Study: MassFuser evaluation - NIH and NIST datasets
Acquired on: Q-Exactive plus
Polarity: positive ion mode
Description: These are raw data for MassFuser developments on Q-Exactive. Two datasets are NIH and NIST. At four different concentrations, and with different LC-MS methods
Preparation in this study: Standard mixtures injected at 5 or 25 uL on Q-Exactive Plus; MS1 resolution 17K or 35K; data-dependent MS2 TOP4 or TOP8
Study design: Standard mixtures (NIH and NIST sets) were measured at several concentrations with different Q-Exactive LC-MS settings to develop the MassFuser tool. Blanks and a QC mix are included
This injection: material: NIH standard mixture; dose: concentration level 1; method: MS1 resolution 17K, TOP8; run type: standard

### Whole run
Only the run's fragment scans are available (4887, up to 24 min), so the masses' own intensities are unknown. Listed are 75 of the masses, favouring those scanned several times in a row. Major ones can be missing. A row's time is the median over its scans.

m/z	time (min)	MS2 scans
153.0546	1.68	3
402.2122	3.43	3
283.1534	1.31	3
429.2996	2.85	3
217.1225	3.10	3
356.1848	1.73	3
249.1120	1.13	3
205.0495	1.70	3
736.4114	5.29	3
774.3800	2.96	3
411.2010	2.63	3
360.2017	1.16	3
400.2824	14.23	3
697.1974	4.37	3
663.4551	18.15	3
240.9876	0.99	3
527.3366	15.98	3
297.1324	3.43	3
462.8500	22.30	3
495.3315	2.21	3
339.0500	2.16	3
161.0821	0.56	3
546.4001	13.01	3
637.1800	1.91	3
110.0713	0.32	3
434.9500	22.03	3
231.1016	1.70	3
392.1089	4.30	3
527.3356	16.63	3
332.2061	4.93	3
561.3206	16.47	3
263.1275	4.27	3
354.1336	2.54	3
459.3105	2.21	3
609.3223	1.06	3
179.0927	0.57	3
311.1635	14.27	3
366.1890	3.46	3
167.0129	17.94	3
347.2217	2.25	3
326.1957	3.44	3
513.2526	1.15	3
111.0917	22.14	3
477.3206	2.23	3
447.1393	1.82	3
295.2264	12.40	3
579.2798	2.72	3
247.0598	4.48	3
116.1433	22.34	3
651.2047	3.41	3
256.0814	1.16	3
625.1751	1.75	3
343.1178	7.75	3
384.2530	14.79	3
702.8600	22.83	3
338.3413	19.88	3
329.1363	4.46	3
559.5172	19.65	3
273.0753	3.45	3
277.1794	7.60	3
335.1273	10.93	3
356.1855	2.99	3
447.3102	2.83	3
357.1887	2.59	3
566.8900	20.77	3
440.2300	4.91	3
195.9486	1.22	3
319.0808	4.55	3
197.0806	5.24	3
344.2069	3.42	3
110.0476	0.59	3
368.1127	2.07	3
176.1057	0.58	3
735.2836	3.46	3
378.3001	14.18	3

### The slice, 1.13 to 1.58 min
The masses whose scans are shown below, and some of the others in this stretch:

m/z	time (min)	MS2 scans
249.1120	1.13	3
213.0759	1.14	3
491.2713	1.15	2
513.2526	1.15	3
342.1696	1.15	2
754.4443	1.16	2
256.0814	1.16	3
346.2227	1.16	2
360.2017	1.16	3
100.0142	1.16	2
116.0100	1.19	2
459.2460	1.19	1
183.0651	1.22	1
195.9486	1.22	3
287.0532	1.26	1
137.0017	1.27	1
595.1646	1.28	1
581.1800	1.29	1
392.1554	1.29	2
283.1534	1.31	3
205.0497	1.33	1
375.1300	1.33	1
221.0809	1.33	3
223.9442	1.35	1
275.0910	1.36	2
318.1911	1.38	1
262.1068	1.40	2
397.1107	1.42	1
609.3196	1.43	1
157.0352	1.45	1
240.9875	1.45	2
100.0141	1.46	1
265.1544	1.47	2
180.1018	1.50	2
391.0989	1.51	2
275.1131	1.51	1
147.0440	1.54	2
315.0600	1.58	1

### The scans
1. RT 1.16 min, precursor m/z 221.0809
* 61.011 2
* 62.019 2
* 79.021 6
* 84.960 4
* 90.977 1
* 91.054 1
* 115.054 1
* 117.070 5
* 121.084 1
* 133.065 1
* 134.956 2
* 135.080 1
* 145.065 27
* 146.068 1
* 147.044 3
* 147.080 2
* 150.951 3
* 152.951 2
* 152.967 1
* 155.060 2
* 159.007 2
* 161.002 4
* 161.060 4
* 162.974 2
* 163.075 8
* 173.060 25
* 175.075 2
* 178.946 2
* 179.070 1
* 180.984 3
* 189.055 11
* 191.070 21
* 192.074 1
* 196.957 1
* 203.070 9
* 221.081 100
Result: Ion formula C12H13O4+; adduct and structure open. Confidence 1.00.

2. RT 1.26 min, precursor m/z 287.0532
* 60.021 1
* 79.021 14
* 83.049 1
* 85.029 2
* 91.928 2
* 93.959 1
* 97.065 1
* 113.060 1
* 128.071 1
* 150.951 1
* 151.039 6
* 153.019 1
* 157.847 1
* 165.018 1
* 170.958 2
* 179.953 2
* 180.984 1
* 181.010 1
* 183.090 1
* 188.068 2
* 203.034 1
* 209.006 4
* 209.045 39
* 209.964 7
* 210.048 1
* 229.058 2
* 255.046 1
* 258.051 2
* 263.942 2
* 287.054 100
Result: Best ion formula, uncertain: C15H11O6+. Possibly formed in the source.

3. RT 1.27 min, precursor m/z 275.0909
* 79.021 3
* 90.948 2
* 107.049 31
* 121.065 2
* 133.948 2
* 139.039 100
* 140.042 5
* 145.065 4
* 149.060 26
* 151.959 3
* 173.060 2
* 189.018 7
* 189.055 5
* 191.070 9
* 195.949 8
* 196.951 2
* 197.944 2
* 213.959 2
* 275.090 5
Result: Marker ions: 107.049 hydroxybenzyl. Level 3: C15H14O5 | [M+H]+ | Afzelechin or isomer | Oc1ccc(C2Oc3cc(O)cc(O)c3CC2O)cc1. Compound class: Phenylpropanoids and polyketides > Flavonoids.

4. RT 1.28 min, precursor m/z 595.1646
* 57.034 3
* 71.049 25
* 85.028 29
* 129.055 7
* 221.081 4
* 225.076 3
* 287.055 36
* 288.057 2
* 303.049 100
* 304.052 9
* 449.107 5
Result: Assigned ions: 303.049 C15H11O7+, 287.055 C15H11O6+, 129.055 C6H9O3+, 85.028 C4H5O2+, 71.049 C4H7O+, 57.034 C3H5O+. [M+H]+, C27H30O15, CC1OC(Oc2cc(O)c3c(=O)c(OC4OC(C)C(O)C(O)C4O)c(-c4ccc(O)c(O)c4)oc3c2)C(O)C(O)C1O, Quercetin-3,7-O-alpha-L-dirhamnopyranoside [level 2] Isomers are not excluded.

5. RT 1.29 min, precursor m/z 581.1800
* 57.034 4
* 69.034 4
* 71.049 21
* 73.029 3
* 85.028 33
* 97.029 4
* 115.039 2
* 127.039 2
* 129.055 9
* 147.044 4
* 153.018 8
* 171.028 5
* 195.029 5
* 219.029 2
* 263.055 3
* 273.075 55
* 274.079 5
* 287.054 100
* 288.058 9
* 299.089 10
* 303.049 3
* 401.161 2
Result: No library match. Formula candidates: C34H29O9+ 0.62; C22H33N2O16+ 0.11. The first would be C34H28O9 as [M+H]+. If C34H29O9+: assigned ions: 287.054 C15H11O6+, 273.075 C15H13O5+, 85.028 C4H5O2+, 71.049 C4H7O+.

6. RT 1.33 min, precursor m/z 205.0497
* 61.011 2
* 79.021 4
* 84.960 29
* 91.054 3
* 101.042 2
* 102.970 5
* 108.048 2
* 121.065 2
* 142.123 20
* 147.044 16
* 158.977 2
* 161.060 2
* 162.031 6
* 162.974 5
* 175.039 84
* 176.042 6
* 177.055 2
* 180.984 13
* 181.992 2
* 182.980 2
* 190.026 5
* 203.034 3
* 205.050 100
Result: Best ion formula, uncertain: C11H9O4+. This spectrum alone may not be enough to confirm it. Confidence 0.82.

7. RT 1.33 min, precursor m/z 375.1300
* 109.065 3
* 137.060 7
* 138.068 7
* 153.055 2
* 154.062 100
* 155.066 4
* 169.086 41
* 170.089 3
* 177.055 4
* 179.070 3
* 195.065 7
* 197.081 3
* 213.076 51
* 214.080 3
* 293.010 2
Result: Fragments: 213.076 C10H13O5+, 195.065 C10H11O4+, 169.086 C9H13O3+, 137.060 C8H9O2+. 1-O-(3,4,5-Trimethoxybenzoyl)-b-D-glucopyranoside, C16H22O10, [M+H]+, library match (level 2). SMILES O(C)c1cc(C(=O)OC2OC(CO)C(O)C(O)C2O)cc(OC)c1OC Isomers are not excluded.

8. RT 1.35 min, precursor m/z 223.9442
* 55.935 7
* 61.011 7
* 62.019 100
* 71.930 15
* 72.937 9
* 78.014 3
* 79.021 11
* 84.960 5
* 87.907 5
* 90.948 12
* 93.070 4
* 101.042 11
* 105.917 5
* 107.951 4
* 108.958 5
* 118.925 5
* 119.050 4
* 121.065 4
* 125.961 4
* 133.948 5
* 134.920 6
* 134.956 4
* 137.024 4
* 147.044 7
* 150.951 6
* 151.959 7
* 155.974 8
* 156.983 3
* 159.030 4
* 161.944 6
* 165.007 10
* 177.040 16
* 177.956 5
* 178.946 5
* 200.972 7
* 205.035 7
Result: Likely inorganic or metal-containing ion. A better scan would help confirm this. Confidence 0.77.

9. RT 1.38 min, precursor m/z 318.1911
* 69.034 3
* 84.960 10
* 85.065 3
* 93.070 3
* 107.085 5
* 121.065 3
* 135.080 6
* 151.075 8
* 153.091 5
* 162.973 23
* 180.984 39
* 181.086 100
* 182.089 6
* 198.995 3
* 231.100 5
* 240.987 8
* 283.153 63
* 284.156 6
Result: Ion formula C15H28NO6+; adduct and structure open. Much of the strong signal is not assigned to this ion.

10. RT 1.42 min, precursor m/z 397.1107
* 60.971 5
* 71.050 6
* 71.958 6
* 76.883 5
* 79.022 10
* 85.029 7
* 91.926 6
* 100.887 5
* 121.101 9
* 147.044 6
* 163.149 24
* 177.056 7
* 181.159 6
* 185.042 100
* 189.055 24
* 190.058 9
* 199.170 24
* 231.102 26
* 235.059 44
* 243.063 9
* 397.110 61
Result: Tentatively 1-O-(3,4,5-Trimethoxybenzoyl)-b-D-glucopyranoside, COc1cc(C(=O)OC2OC(CO)C(O)C(O)C2O)cc(OC)c1OC or a related isomer (C16H22O10, [M+Na]+). Confidence 0.52.

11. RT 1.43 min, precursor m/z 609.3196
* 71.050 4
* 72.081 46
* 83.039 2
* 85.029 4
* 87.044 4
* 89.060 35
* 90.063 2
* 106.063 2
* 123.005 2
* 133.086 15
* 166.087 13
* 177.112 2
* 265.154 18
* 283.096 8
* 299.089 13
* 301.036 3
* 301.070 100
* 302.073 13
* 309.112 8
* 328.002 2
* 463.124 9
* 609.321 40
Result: [M+Na]+ of C26H46N6O9; best candidate, uncertain: desmethylenylnocardamine, O=C1CCC(=O)N(O)CCCCCNC(=O)CCC(=O)N(O)CCCCNC(=O)CCC(=O)N(O)CCCCCN1. A better scan would help confirm this. Confidence 0.63.
Candidates for C26H46N6O9 [M+Na]+, with the chance of each:
63% desmethylenylnocardamine, O=C1CCC(=O)N(O)CCCCCNC(=O)CCC(=O)N(O)CCCCNC(=O)CCC(=O)N(O)CCCCCN1
37% other

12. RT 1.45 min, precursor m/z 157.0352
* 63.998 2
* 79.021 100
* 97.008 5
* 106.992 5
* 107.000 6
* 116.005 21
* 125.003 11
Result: Ion formula C4H13O2S2+; adduct and structure open. Confidence 0.99.

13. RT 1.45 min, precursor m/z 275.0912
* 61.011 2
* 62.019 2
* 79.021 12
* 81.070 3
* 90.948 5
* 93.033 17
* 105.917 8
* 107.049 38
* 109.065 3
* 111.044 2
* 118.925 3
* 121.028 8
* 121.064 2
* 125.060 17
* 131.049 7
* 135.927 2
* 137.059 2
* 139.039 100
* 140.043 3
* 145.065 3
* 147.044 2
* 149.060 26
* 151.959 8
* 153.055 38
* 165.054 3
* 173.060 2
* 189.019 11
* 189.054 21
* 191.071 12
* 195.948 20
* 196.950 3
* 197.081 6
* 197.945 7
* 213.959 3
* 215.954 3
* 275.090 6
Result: Fragment formulas: 153.055 C8H9O3+, 139.039 C7H7O3+, 107.049 C7H7O+. [M+H]+ of C15H14O5, probably Afzelechin, Oc1ccc(C2Oc3cc(O)cc(O)c3CC2O)cc1. Confidence 0.81.
Candidates for C15H14O5 [M+H]+, with the chance of each:
81% Afzelechin, Oc1ccc(C2Oc3cc(O)cc(O)c3CC2O)cc1
19% other

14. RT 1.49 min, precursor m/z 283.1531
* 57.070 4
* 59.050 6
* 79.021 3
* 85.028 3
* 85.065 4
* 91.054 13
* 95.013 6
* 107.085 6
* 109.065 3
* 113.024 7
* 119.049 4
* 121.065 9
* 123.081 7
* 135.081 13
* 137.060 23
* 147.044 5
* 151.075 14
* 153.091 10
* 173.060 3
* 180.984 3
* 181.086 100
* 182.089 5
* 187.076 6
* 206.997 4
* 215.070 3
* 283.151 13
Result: Assigned product ions: 181.086 C10H13O3+, 153.091 C9H13O2+, 151.075 C9H11O2+, 137.060 C8H9O2+, 135.081 C9H11O+, 91.054 C7H7+. Ion formula C15H23O5+; adduct and structure open. Confidence 0.99.

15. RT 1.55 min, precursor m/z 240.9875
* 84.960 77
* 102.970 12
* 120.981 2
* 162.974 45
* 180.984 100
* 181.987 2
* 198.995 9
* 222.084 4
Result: Likely inorganic or metal-containing ion. Confidence 0.80.

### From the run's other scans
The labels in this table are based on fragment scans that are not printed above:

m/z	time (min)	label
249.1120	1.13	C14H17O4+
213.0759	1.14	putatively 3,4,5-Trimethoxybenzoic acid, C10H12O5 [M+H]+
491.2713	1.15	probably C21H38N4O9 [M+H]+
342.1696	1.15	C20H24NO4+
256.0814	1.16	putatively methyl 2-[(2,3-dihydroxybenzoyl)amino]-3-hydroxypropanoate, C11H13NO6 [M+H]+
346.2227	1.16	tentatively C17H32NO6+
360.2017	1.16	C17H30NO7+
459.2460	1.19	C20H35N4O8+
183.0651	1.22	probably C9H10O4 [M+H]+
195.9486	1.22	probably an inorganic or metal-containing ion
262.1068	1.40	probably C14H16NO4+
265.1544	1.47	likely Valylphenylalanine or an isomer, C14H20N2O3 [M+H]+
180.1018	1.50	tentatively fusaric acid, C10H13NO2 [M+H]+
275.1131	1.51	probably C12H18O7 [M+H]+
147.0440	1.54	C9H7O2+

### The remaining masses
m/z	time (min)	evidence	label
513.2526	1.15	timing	probably [M+Na]+ of the molecule that gives 491.2713 (C21H38N4O9)
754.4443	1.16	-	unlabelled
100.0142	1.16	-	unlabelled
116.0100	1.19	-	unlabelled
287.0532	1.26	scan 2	tentatively C15H11O6+
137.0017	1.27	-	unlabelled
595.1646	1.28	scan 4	putatively Quercetin-3,7-O-alpha-L-dirhamnopyranoside or an isomer, C27H30O15 [M+H]+
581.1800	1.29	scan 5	unlabelled
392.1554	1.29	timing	probably [M+NH4]+ of the molecule that gives 375.1300 (C16H22O10)
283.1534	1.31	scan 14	C15H23O5+
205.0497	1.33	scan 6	tentatively C11H9O4+
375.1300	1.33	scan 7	putatively 1-O-(3,4,5-Trimethoxybenzoyl)-b-D-glucopyranoside or an isomer, C16H22O10 [M+H]+
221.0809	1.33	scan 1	C12H13O4+
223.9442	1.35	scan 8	probably an inorganic or metal-containing ion
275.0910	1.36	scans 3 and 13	likely Afzelechin, C15H14O5 [M+H]+
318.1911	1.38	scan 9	probably C15H28NO6+ (the spectrum may be mixed)
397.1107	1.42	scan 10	tentatively 1-O-(3,4,5-Trimethoxybenzoyl)-b-D-glucopyranoside or an isomer, C16H22O10 [M+Na]+
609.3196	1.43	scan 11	tentatively desmethylenylnocardamine, C26H46N6O9 [M+Na]+
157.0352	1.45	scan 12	C4H13O2S2+
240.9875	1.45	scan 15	probably an inorganic or metal-containing ion
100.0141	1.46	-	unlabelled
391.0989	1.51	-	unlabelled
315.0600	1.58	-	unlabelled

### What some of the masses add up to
- At 1.15 min, 2 masses probably come from one molecule, C21H38N4O9: 491.2713 [M+H]+ and 513.2526 [M+Na]+.
- At 1.33 min, 2 masses probably come from one molecule, putatively 1-O-(3,4,5-Trimethoxybenzoyl)-b-D-glucopyranoside or an isomer (C16H22O10): 375.1300 [M+H]+ and 392.1554 [M+NH4]+.